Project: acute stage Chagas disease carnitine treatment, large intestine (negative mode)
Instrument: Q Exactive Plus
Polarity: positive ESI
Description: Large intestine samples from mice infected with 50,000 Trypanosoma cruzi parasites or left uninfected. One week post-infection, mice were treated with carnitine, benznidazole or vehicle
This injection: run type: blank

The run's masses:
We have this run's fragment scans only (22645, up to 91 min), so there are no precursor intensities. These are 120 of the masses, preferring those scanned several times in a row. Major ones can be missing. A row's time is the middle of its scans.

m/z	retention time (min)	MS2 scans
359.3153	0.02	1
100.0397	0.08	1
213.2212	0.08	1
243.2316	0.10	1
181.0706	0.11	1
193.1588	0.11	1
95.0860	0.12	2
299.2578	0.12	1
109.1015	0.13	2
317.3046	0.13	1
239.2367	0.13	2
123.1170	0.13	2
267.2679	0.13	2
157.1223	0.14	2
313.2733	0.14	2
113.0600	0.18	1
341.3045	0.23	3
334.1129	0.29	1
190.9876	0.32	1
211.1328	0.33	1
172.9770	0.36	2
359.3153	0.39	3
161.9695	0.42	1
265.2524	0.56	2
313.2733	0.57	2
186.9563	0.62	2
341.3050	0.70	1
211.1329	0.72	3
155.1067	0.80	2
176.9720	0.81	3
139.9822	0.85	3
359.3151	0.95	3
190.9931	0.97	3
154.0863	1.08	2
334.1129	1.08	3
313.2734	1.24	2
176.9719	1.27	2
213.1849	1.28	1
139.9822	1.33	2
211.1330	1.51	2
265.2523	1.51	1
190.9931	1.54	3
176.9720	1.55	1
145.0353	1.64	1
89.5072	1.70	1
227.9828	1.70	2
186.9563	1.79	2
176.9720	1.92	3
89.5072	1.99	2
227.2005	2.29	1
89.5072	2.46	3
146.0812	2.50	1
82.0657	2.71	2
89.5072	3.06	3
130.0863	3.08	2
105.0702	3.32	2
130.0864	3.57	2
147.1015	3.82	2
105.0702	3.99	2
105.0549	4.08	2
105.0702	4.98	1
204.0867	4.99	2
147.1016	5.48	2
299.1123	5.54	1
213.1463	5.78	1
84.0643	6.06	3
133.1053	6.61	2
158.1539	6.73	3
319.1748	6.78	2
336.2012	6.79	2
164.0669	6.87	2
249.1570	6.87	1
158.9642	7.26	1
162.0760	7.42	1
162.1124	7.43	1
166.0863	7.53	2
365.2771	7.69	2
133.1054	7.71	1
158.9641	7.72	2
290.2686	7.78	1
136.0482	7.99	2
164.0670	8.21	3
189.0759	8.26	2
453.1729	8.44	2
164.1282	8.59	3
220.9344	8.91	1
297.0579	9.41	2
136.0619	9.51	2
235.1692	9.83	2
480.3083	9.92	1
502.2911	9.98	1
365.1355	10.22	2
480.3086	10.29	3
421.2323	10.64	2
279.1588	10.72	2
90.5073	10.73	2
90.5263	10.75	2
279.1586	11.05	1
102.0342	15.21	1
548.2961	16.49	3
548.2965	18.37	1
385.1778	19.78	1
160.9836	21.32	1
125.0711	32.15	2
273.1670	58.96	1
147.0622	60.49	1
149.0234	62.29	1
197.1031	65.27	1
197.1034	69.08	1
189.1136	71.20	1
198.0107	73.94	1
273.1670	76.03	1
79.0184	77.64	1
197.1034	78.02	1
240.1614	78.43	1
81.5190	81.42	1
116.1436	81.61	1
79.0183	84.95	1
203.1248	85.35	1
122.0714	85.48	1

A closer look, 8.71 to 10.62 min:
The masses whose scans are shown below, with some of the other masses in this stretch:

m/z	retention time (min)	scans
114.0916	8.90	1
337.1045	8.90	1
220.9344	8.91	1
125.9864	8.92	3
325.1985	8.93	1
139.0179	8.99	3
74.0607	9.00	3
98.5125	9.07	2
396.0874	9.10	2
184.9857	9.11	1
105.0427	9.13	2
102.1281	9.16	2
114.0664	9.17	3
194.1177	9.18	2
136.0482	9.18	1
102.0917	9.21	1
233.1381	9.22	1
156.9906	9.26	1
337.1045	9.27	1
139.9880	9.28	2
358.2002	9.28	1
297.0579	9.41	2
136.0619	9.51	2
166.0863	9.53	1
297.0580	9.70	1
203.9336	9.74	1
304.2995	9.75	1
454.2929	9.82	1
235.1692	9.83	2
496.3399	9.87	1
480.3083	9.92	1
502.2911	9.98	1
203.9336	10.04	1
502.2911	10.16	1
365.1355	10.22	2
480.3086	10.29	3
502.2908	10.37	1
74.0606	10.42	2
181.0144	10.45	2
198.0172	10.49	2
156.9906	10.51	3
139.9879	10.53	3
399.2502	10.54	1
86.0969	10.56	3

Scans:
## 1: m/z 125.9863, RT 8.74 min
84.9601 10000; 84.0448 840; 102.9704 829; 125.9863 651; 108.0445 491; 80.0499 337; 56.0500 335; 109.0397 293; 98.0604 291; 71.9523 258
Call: Reads as calcium adduct ion (CaC3H4NO2+). Estimated probability 0.65.

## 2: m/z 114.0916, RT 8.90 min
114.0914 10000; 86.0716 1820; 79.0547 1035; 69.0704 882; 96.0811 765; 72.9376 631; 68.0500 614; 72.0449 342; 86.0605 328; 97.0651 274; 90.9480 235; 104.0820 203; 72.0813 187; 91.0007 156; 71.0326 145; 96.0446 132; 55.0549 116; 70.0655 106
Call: Tentatively Caprolactam, OC1=NCCCCC1 (C6H11NO, [M+H]+). Estimated probability 0.68.
Structure candidates, most likely first:
  Caprolactam, OC1=NCCCCC1 as [M+H]+: 0.68
  Aminocaproic acid, NCCCCCC(=O)O as [M+H-H2O]+: 0.04
  not listed: 0.28
Peak assignments:
  114.0914 C6H12NO+ precursor
  97.0651 C6H9O+ loss of NH3
  96.0811 C6H10N+ loss of H2O
  86.0605 C4H8NO+ loss of C2H4
  79.0547 C6H7+ loss of H2O + NH3
  72.0813 C4H10N+ loss of C2H2O
  72.0449 C3H6NO+ loss of C3H6
  70.0655 C4H8N+ loss of C2H4O
  69.0704 C5H9+ loss of CH3NO
  68.0500 C4H6N+ loss of C2H6O
  55.0549 C4H7+ loss of C2H5NO

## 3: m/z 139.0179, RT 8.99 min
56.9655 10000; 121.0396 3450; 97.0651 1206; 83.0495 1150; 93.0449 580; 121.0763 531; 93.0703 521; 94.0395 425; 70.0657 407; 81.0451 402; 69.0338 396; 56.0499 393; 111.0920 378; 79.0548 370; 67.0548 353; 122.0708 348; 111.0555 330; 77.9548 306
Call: No confident match or formula.

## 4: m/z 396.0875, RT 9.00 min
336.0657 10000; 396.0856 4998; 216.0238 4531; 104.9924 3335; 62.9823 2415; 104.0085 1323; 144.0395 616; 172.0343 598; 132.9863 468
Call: Precursor loses C2H4O2 to 336.0657, C6H12O6 to 216.0238.

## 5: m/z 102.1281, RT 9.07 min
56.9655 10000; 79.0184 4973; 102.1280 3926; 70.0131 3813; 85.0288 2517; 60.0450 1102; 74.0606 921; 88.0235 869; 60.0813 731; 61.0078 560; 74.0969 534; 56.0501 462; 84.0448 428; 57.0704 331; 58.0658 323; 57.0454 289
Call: Low-mass fragments fit 74.0969 C4H12N+.

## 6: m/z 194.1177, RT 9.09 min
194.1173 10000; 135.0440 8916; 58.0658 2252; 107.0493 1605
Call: Tentatively (4-carboxyphenyl)methyl-trimethylazanium, C[N+](C)(C)Cc1ccc(C(=O)O)cc1 (C11H16NO2, [M]+). Estimated probability 0.58.
Structure candidates for C11H16NO2 [M]+, most likely first:
  (4-carboxyphenyl)methyl-trimethylazanium, C[N+](C)(C)Cc1ccc(C(=O)O)cc1: 0.58
  (3-carboxyphenyl)methyl-trimethylazanium, C[N+](C)(C)Cc1cccc(C(=O)O)c1: 0.06
  not listed: 0.36
Peak assignments:
  194.1173 C11H16NO2+ precursor
  135.0440 C8H7O2+ loss of C3H9N
  107.0493 C7H7O+ loss of C4H9NO
  58.0658 C3H8N+

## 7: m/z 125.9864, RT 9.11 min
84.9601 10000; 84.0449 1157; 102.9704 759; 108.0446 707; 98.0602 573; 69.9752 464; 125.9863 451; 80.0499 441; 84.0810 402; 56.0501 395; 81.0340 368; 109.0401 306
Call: Reads as calcium adduct ion (CaC3H4NO2+). Estimated probability 0.65.

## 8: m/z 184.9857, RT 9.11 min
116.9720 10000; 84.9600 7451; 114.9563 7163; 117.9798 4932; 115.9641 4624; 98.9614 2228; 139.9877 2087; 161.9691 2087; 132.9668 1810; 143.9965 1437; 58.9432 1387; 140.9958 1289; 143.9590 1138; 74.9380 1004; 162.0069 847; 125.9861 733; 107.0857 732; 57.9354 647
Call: Reads as inorganic or metal-containing ion. Estimated probability 0.80.

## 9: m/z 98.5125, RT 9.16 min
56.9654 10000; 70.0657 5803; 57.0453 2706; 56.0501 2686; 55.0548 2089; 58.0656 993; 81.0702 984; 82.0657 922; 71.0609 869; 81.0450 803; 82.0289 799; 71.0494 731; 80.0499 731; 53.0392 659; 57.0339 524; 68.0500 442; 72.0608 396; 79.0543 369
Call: Not annotated.

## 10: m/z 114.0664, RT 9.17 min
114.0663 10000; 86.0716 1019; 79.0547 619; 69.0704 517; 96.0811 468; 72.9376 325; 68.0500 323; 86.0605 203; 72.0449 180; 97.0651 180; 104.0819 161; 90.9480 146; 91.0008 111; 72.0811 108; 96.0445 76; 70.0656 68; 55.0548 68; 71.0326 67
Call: C4H8N3O+; most likely C4H7N3O as [M+H]+. No structure assigned.

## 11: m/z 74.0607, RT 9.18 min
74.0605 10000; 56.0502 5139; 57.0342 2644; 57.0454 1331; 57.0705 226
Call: Tentative composition C3H8NO+. Estimated probability 0.89.
Structure candidates for C3H7NO [M+H]+, most likely first:
  2-aminoprop-2-en-1-ol, C=C(N)CO: 0.15
  N-Methylacetamide, CNC(C)=O: 0.11
  Propanamide, CCC(N)=O: 0.09
  3-aminoprop-2-en-1-ol, NC=CCO: 0.08
  Aminoacetone, CC(=O)CN: 0.07
  not listed: 0.50
Peak assignments:
  74.0605 C3H8NO+ precursor
  57.0342 C3H5O+ loss of NH3
  56.0502 C3H6N+ loss of H2O

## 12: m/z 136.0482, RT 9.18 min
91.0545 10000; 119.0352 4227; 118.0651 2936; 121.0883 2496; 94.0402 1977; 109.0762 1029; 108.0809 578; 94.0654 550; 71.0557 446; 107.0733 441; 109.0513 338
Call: The ion is C4H7N3NaO+. This ion alone may not settle the call.

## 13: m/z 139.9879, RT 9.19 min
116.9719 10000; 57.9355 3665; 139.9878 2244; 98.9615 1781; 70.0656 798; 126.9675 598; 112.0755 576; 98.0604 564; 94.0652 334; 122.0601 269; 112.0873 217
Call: No annotation.

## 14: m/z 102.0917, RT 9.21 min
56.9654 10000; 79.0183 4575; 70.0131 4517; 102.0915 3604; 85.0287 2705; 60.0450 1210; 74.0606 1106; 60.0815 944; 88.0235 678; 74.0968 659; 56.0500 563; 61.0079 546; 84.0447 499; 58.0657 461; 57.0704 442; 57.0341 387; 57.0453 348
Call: Precursor loses C2H4 to 74.0606, C3H6 to 60.0450. Low-mass fragments fit 74.0968 C4H12N+.

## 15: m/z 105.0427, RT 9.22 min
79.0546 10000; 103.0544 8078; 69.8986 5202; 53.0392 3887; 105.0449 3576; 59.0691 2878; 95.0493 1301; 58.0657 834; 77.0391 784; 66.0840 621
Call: Unknown.

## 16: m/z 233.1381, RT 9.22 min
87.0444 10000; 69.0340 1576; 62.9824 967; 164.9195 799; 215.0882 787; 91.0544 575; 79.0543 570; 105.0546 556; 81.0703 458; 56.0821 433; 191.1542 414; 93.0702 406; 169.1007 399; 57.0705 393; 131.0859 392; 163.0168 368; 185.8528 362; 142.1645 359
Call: C11H21O5+; most likely C11H20O5 as [M+H]+. No structure assigned. Estimated probability 0.80.
Structure candidates for C11H20O5 [M+H]+, most likely first:
  CC(O)CC(=O)OC(C)CC(=O)OC(C)C (in silico): 0.10
  not listed: 0.90
Peak assignments:
  105.0546 C4H9O3+
  93.0702 C7H9+
  91.0544 C7H7+
  87.0444 C4H7O2+
  81.0703 C6H9+
  79.0543 C6H7+
  69.0340 C4H5O+

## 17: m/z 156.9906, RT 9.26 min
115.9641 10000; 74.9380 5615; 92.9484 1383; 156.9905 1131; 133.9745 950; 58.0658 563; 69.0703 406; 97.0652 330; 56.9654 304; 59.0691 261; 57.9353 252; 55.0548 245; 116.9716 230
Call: Reads as inorganic or metal-containing ion. Estimated probability 0.80.

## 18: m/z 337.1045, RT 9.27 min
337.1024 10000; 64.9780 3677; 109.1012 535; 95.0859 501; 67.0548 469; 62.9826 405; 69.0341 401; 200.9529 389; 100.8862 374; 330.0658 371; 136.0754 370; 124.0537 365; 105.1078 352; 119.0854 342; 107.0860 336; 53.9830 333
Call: Low-mass fragments fit 136.0754 C8H10NO+, 119.0854 C9H11+, 109.1012 C8H13+, 107.0860 C8H11+, 95.0859 C7H11+.

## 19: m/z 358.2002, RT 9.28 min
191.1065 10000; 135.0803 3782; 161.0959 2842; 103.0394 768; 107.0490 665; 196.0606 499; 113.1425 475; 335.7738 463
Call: [M+NH4]+ of C21H24O4, probably Bisphenol A diglycidyl ether, CC(C)(c1ccc(OCC2CO2)cc1)c1ccc(OCC2CO2)cc1. Estimated probability 0.87.
Structure candidates for C21H24O4 [M+NH4]+, most likely first:
  Bisphenol A diglycidyl ether, CC(C)(c1ccc(OCC2CO2)cc1)c1ccc(OCC2CO2)cc1: 0.87
  not listed: 0.13
Peak assignments:
  196.0606 C9H10NO4+
  191.1065 C12H15O2+ (*C(C)(C)c1ccc(OCC2CO2)cc1)
  161.0959 C11H13O+
  135.0803 C9H11O+
  107.0490 C7H7O+
  103.0394 C4H7O3+

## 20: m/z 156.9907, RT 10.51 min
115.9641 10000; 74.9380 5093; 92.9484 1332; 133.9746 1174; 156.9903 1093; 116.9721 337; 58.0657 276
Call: Reads as inorganic or metal-containing ion. Estimated probability 0.80.

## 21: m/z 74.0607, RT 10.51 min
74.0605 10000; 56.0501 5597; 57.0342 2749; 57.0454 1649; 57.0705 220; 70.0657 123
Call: Tentative composition C3H8NO+. Estimated probability 0.89.
Structure candidates for C3H7NO [M+H]+, most likely first:
  2-aminoprop-2-en-1-ol, C=C(N)CO: 0.15
  N-Methylacetamide, CNC(C)=O: 0.11
  Propanamide, CCC(N)=O: 0.09
  3-aminoprop-2-en-1-ol, NC=CCO: 0.08
  Aminoacetone, CC(=O)CN: 0.07
  not listed: 0.50
Peak assignments:
  74.0605 C3H8NO+ precursor
  57.0342 C3H5O+ loss of NH3
  56.0501 C3H6N+ loss of H2O

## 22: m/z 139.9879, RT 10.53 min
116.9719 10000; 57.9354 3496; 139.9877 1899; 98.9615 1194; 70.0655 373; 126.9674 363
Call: Reads as inorganic or metal-containing ion. Estimated probability 0.80.

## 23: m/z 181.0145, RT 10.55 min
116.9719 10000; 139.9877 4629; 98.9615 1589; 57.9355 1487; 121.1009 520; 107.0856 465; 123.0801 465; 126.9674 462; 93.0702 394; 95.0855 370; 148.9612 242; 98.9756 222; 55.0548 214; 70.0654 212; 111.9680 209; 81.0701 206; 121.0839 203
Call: Reads as inorganic or metal-containing ion. Estimated probability 0.80.

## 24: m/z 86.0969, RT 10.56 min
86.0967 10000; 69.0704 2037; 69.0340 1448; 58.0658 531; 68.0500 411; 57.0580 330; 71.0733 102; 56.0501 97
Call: Precursor loses NH3 to 69.0704, C2H4 to 58.0658.

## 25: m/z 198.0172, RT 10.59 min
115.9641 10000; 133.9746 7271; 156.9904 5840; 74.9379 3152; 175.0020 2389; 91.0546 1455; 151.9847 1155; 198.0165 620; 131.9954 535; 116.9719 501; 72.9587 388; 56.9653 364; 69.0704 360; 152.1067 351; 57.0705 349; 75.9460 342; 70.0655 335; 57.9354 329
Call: Reads as inorganic or metal-containing ion. Estimated probability 0.80.

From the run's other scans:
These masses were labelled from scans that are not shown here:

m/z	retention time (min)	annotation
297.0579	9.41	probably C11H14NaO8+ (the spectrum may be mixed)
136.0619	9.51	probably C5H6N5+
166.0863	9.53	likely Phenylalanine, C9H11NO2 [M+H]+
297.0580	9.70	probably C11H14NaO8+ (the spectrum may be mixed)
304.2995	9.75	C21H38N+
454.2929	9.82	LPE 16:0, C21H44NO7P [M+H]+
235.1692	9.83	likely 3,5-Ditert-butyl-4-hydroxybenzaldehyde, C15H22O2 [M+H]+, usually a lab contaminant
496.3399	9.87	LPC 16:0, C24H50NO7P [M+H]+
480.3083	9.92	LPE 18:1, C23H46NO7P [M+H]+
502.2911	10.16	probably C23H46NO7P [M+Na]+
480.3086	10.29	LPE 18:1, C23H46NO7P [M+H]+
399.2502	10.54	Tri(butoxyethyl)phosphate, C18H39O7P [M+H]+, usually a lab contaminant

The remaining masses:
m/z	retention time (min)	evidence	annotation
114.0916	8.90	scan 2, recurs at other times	tentatively Caprolactam, C6H11NO [M+H]+, usually a lab contaminant (perhaps background, or a peak's tail)
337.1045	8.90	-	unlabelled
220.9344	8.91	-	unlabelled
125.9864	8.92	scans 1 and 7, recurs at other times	probably a calcium adduct ion (perhaps background, or a peak's tail)
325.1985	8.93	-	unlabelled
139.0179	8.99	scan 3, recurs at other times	unlabelled (perhaps background, or a peak's tail)
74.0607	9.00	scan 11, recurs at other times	tentatively C3H8NO+ (perhaps background, or a peak's tail)
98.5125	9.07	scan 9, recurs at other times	unlabelled (perhaps background, or a peak's tail)
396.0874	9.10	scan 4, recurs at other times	unlabelled (perhaps background, or a peak's tail)
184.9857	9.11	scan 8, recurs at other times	probably an inorganic or metal-containing ion (perhaps background, or a peak's tail)
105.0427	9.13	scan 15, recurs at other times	unlabelled (perhaps background, or a peak's tail)
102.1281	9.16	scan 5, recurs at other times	unlabelled (perhaps background, or a peak's tail)
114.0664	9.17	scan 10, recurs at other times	probably C4H7N3O [M+H]+ (perhaps background, or a peak's tail)
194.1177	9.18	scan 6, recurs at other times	tentatively (4-carboxyphenyl)methyl-trimethylazanium, C11H16NO2 [M]+, usually a lab contaminant (perhaps background, or a peak's tail)
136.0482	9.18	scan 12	probably C4H7N3NaO+
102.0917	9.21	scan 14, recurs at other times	unlabelled (perhaps background, or a peak's tail)
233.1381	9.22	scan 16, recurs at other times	probably C11H20O5 [M+H]+ (perhaps background, or a peak's tail)
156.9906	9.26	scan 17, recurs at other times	probably an inorganic or metal-containing ion (perhaps background, or a peak's tail)
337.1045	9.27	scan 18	unlabelled
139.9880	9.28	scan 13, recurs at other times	unlabelled (perhaps background, or a peak's tail)
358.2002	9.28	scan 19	likely Bisphenol A diglycidyl ether, C21H24O4 [M+NH4]+, usually a lab contaminant
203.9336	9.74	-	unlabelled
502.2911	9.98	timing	probably [M+Na]+ of the molecule that gives 480.3083 (LPE 18:1)
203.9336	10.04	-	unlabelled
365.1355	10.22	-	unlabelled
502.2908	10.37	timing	probably [M+Na]+ of the molecule that gives 480.3086 (LPE 18:1)
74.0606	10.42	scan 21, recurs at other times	tentatively C3H8NO+ (perhaps background, or a peak's tail)
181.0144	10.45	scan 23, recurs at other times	probably an inorganic or metal-containing ion (perhaps background, or a peak's tail)
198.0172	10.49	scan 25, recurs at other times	probably an inorganic or metal-containing ion (perhaps background, or a peak's tail)
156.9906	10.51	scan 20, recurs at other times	probably an inorganic or metal-containing ion (perhaps background, or a peak's tail)
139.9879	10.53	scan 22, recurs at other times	probably an inorganic or metal-containing ion (perhaps background, or a peak's tail)
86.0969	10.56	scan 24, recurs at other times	unlabelled (perhaps background, or a peak's tail)

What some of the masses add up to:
- At 9.92 min, 2 masses probably come from one molecule, LPE 18:1 (C23H46NO7P): 480.3083 [M+H]+ and 502.2911 [M+Na]+.
- At 10.29 min, 2 masses probably come from one molecule, LPE 18:1 (C23H46NO7P): 480.3086 [M+H]+ and 502.2908 [M+Na]+.